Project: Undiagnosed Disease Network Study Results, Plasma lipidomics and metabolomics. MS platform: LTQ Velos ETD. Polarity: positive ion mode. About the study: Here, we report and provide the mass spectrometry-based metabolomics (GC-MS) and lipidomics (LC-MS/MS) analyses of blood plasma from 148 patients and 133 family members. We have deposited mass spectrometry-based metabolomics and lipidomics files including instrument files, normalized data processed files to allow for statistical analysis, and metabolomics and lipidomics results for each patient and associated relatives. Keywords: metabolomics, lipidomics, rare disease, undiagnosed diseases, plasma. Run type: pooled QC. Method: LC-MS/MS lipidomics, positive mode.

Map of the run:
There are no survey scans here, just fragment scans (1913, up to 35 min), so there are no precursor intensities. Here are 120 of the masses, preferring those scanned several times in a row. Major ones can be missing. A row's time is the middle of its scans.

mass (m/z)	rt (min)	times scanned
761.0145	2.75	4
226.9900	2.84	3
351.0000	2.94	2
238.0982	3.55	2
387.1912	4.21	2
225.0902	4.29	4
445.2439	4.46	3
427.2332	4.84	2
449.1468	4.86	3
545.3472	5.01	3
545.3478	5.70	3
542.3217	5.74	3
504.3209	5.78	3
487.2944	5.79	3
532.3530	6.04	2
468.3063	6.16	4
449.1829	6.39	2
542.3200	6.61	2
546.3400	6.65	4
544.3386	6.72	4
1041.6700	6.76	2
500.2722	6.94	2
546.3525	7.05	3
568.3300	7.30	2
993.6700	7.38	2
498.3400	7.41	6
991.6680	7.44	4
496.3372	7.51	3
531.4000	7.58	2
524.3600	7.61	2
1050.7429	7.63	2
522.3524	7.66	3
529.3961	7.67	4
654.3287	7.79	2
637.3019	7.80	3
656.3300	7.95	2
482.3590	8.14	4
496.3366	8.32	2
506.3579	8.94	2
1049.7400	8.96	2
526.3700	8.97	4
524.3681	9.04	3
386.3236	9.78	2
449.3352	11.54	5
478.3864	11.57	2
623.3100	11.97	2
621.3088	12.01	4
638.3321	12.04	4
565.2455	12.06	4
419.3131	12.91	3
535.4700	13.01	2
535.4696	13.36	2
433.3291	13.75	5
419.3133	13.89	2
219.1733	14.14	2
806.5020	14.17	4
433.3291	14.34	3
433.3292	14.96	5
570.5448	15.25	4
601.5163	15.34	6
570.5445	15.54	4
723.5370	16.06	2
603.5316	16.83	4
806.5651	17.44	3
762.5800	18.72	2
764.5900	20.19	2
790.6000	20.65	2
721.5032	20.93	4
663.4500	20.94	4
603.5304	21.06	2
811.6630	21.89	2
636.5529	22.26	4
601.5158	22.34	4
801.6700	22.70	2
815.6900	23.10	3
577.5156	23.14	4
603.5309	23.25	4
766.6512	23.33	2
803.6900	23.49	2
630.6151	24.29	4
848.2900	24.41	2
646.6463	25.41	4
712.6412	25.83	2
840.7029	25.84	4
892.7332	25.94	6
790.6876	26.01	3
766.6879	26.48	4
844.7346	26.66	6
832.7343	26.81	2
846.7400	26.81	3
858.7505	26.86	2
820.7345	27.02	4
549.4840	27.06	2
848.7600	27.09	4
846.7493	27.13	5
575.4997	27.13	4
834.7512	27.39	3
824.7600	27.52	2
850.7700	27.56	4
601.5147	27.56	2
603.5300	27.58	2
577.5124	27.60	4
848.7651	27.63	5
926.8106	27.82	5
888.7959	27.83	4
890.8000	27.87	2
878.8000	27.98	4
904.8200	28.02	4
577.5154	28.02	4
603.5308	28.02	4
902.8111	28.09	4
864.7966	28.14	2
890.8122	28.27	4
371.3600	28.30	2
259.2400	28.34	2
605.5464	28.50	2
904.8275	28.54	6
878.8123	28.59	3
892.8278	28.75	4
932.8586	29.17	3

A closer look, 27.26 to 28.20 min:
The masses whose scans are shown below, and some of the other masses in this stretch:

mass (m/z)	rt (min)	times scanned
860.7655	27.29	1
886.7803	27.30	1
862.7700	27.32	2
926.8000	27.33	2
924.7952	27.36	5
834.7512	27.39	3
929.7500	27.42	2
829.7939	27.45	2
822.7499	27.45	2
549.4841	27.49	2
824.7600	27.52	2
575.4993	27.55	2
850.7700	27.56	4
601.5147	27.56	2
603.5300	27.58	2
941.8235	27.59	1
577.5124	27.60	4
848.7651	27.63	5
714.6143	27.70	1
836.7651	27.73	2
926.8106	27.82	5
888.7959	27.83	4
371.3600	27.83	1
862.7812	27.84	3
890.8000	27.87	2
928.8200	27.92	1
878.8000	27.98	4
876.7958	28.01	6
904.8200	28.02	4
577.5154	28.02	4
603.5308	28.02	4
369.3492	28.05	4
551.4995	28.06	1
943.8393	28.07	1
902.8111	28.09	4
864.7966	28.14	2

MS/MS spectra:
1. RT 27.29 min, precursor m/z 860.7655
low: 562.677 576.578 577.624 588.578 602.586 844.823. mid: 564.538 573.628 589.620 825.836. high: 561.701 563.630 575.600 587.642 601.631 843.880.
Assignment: Ion formula probably C54H102NO6+.

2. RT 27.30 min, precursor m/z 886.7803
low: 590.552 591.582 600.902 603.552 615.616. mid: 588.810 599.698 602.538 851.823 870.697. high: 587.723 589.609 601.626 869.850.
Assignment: Ion formula probably C56H104NO6+.

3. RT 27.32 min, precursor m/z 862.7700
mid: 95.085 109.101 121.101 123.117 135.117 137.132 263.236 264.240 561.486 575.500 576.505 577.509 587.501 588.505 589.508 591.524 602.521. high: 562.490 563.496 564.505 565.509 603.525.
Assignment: Ion formula probably C54H102NO6+. The selected precursor is its M+2 isotope peak.

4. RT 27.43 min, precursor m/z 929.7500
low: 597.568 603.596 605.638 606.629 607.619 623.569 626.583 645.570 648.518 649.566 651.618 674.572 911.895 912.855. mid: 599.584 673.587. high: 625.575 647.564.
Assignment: The ion is C59H102NaO6+. A better scan would help confirm this.

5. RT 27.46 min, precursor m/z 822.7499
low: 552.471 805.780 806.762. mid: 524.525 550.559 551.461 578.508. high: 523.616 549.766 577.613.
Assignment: Ion formula probably C51H100NO6+.

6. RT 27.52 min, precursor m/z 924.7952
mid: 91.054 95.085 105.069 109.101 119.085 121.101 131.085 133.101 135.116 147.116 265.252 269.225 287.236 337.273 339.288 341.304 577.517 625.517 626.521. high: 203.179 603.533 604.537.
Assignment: Lipid: TG 56:6 (C59H102O6, [M+NH4]+).
Assigned peaks:
91.054: C7H7+
95.085: C7H11+
105.069: C8H9+
109.101: C8H13+
119.085: C9H11+
121.101: C9H13+
131.085: C10H11+
133.101: C10H13+
135.116: C10H15+
147.116: C11H15+
203.179: C15H23+
265.252: C18H33O+
269.225: C20H29+
287.236: C20H31O+
337.273: C21H37O3+
339.288: C21H39O3+
341.304: C21H41O3+
577.517: C37H69O4+
603.533: C39H71O4+
625.517: C41H69O4+

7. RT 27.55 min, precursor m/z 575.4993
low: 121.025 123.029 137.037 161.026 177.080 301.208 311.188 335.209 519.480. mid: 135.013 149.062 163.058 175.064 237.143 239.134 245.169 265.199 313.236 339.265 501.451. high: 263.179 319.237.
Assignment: The ion is C37H67O4+. A better scan would help confirm this.

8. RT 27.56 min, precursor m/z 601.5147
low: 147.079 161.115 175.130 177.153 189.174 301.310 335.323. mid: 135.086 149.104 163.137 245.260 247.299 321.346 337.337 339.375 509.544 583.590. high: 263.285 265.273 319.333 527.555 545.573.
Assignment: Ion formula probably C39H69O4+. A better scan would help confirm this. Much of the strong signal is not assigned to this ion.

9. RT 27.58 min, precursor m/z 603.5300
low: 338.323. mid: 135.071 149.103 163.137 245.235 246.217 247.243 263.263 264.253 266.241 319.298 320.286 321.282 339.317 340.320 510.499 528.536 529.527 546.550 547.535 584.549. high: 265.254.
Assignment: The ion is C39H71O4+. A better scan would help confirm this.

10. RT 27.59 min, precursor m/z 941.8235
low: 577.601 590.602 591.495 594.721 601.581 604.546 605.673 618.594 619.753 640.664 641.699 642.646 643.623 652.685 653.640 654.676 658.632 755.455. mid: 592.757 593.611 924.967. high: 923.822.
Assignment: Ion formula probably C59H109N2O6+. This ion alone may not settle the call.

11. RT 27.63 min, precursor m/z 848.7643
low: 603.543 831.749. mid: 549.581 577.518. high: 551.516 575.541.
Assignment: Ion formula probably C53H102NO6+.

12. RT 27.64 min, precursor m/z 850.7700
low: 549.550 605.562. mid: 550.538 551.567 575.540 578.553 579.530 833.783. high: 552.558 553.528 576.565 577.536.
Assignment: Ion formula probably C53H102NO6+. The selected precursor is its M+2 isotope peak.

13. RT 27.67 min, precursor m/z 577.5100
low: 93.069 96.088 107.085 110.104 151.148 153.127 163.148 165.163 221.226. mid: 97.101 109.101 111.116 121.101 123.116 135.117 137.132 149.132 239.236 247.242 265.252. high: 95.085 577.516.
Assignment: Fragments with one fitting formula: 165.163 C12H21+, 163.148 C12H19+, 153.127 C10H17O+, 151.148 C11H19+, 149.132 C11H17+, 137.132 C10H17+, 135.117 C10H15+, 123.116 C9H15+, 121.101 C9H13+, 111.116 C8H15+, 109.101 C8H13+, 107.085 C8H11+, 97.101 C7H13+, 95.085 C7H11+, 93.069 C7H9+. Formula candidates: C32H69N2O6+ 0.16. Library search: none.

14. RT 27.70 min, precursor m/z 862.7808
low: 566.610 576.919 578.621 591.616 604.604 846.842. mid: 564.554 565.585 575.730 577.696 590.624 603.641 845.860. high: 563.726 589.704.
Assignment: Ion formula probably C54H104NO6+.

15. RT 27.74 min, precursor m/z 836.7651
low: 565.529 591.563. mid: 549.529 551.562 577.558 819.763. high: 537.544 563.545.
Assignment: Ion formula probably C52H102NO6+. A better scan would help confirm this.

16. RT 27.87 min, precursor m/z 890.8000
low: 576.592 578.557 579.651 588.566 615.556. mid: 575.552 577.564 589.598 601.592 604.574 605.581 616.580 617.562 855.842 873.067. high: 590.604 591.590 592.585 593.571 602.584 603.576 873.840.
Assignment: Ion formula probably C56H106NO6+. The selected precursor is its M+2 isotope peak.

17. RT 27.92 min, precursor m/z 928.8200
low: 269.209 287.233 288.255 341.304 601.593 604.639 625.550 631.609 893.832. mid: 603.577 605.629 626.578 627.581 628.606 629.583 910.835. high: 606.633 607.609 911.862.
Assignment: The ion is C59H108NO6+. The selected precursor is its M+2 isotope peak.

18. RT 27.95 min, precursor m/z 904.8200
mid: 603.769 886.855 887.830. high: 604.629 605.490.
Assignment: Ion formula probably C57H108NO6+. The selected precursor is its M+2 isotope peak.

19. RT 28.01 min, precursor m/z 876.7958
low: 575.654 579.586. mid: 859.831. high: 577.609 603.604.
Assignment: The ion is C55H106NO6+. A better scan would help confirm this.

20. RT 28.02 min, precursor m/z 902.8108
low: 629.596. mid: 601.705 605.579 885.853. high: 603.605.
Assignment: Ion formula probably C57H108NO6+.
Assigned peaks:
603.605: C41H79O2+

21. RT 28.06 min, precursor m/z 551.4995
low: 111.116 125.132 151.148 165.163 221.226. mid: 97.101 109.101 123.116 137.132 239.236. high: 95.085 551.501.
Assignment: The ion is C35H67O4+.
Assigned peaks:
95.085: C7H11+
97.101: C7H13+
109.101: C8H13+
111.116: C8H15+
123.116: C9H15+
125.132: C9H17+
137.132: C10H17+
151.148: C11H19+
165.163: C12H21+
221.226: C16H29+
239.236: C16H31O+
551.501: C35H67O4+ (precursor)

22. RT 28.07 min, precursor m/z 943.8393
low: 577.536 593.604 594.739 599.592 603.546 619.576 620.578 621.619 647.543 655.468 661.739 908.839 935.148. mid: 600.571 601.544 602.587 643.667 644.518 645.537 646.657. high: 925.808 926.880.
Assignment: Ion formula probably C59H111N2O6+. This ion alone may not settle the call.

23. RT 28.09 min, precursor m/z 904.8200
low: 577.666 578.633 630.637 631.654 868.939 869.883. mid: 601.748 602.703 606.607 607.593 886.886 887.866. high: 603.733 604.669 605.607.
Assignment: Ion formula probably C57H108NO6+. The selected precursor is its M+2 isotope peak.

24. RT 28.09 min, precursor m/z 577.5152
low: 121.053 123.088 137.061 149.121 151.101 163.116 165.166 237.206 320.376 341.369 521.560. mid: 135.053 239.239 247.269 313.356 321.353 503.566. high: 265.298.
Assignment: The ion is C37H69O4+. A better scan would help confirm this.

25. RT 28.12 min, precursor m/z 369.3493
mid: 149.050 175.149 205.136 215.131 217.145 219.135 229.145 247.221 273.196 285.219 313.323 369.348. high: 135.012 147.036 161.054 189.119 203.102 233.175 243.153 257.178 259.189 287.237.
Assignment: The ion is C27H45+. A better scan would help confirm this. Much of the strong signal is not assigned to this ion.

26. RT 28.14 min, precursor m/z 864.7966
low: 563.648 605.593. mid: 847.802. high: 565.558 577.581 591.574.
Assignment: Ion formula probably C54H106NO6+. A better scan would help confirm this.

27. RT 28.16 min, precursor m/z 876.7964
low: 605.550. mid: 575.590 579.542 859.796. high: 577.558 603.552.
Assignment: The ion is C55H106NO6+. A better scan would help confirm this.

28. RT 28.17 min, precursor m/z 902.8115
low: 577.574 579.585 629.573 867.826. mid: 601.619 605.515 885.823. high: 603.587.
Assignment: Ion formula probably C57H108NO6+.

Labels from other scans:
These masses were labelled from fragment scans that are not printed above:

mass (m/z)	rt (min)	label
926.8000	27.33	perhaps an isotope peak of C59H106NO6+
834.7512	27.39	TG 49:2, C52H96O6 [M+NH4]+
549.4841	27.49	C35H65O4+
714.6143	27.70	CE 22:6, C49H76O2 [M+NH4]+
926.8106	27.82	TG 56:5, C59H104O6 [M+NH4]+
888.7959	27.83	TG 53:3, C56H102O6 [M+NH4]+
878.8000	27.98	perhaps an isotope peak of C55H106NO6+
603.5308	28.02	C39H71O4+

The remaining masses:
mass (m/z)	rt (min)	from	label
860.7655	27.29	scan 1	tentatively C54H102NO6+
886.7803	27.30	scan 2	tentatively C56H104NO6+
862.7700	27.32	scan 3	perhaps an isotope peak of C54H102NO6+
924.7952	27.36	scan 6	TG 56:6, C59H102O6 [M+NH4]+
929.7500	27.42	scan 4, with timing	probably [M+Na]+ of the molecule that gives 924.7952 (TG 56:6)
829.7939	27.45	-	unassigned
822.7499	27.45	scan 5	tentatively C51H100NO6+
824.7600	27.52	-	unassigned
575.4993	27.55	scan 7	probably C37H67O4+
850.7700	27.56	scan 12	perhaps an isotope peak of C53H102NO6+
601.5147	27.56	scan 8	tentatively C39H69O4+ (the spectrum may be mixed)
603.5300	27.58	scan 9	probably C39H71O4+
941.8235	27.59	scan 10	tentatively C59H109N2O6+
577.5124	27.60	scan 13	unassigned
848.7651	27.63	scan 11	tentatively C53H102NO6+
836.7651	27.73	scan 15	tentatively C52H102NO6+
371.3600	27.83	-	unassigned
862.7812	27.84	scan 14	tentatively C54H104NO6+
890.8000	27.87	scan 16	perhaps an isotope peak of C56H106NO6+
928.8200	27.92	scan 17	perhaps an isotope peak of C59H108NO6+
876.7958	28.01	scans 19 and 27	probably C55H106NO6+
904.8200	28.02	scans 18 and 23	perhaps an isotope peak of C57H108NO6+
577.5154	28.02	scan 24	probably C37H69O4+
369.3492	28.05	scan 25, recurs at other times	probably C27H45+ (the spectrum may be mixed) (perhaps background, or a peak's tail)
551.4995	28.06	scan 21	C35H67O4+
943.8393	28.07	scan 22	tentatively C59H111N2O6+
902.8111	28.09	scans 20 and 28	tentatively C57H108NO6+
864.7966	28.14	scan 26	tentatively C54H106NO6+

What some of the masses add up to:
- At 27.36 min, 2 masses probably come from one molecule, TG 56:6 (C59H102O6): 924.7952 [M+NH4]+ and 929.7500 [M+Na]+.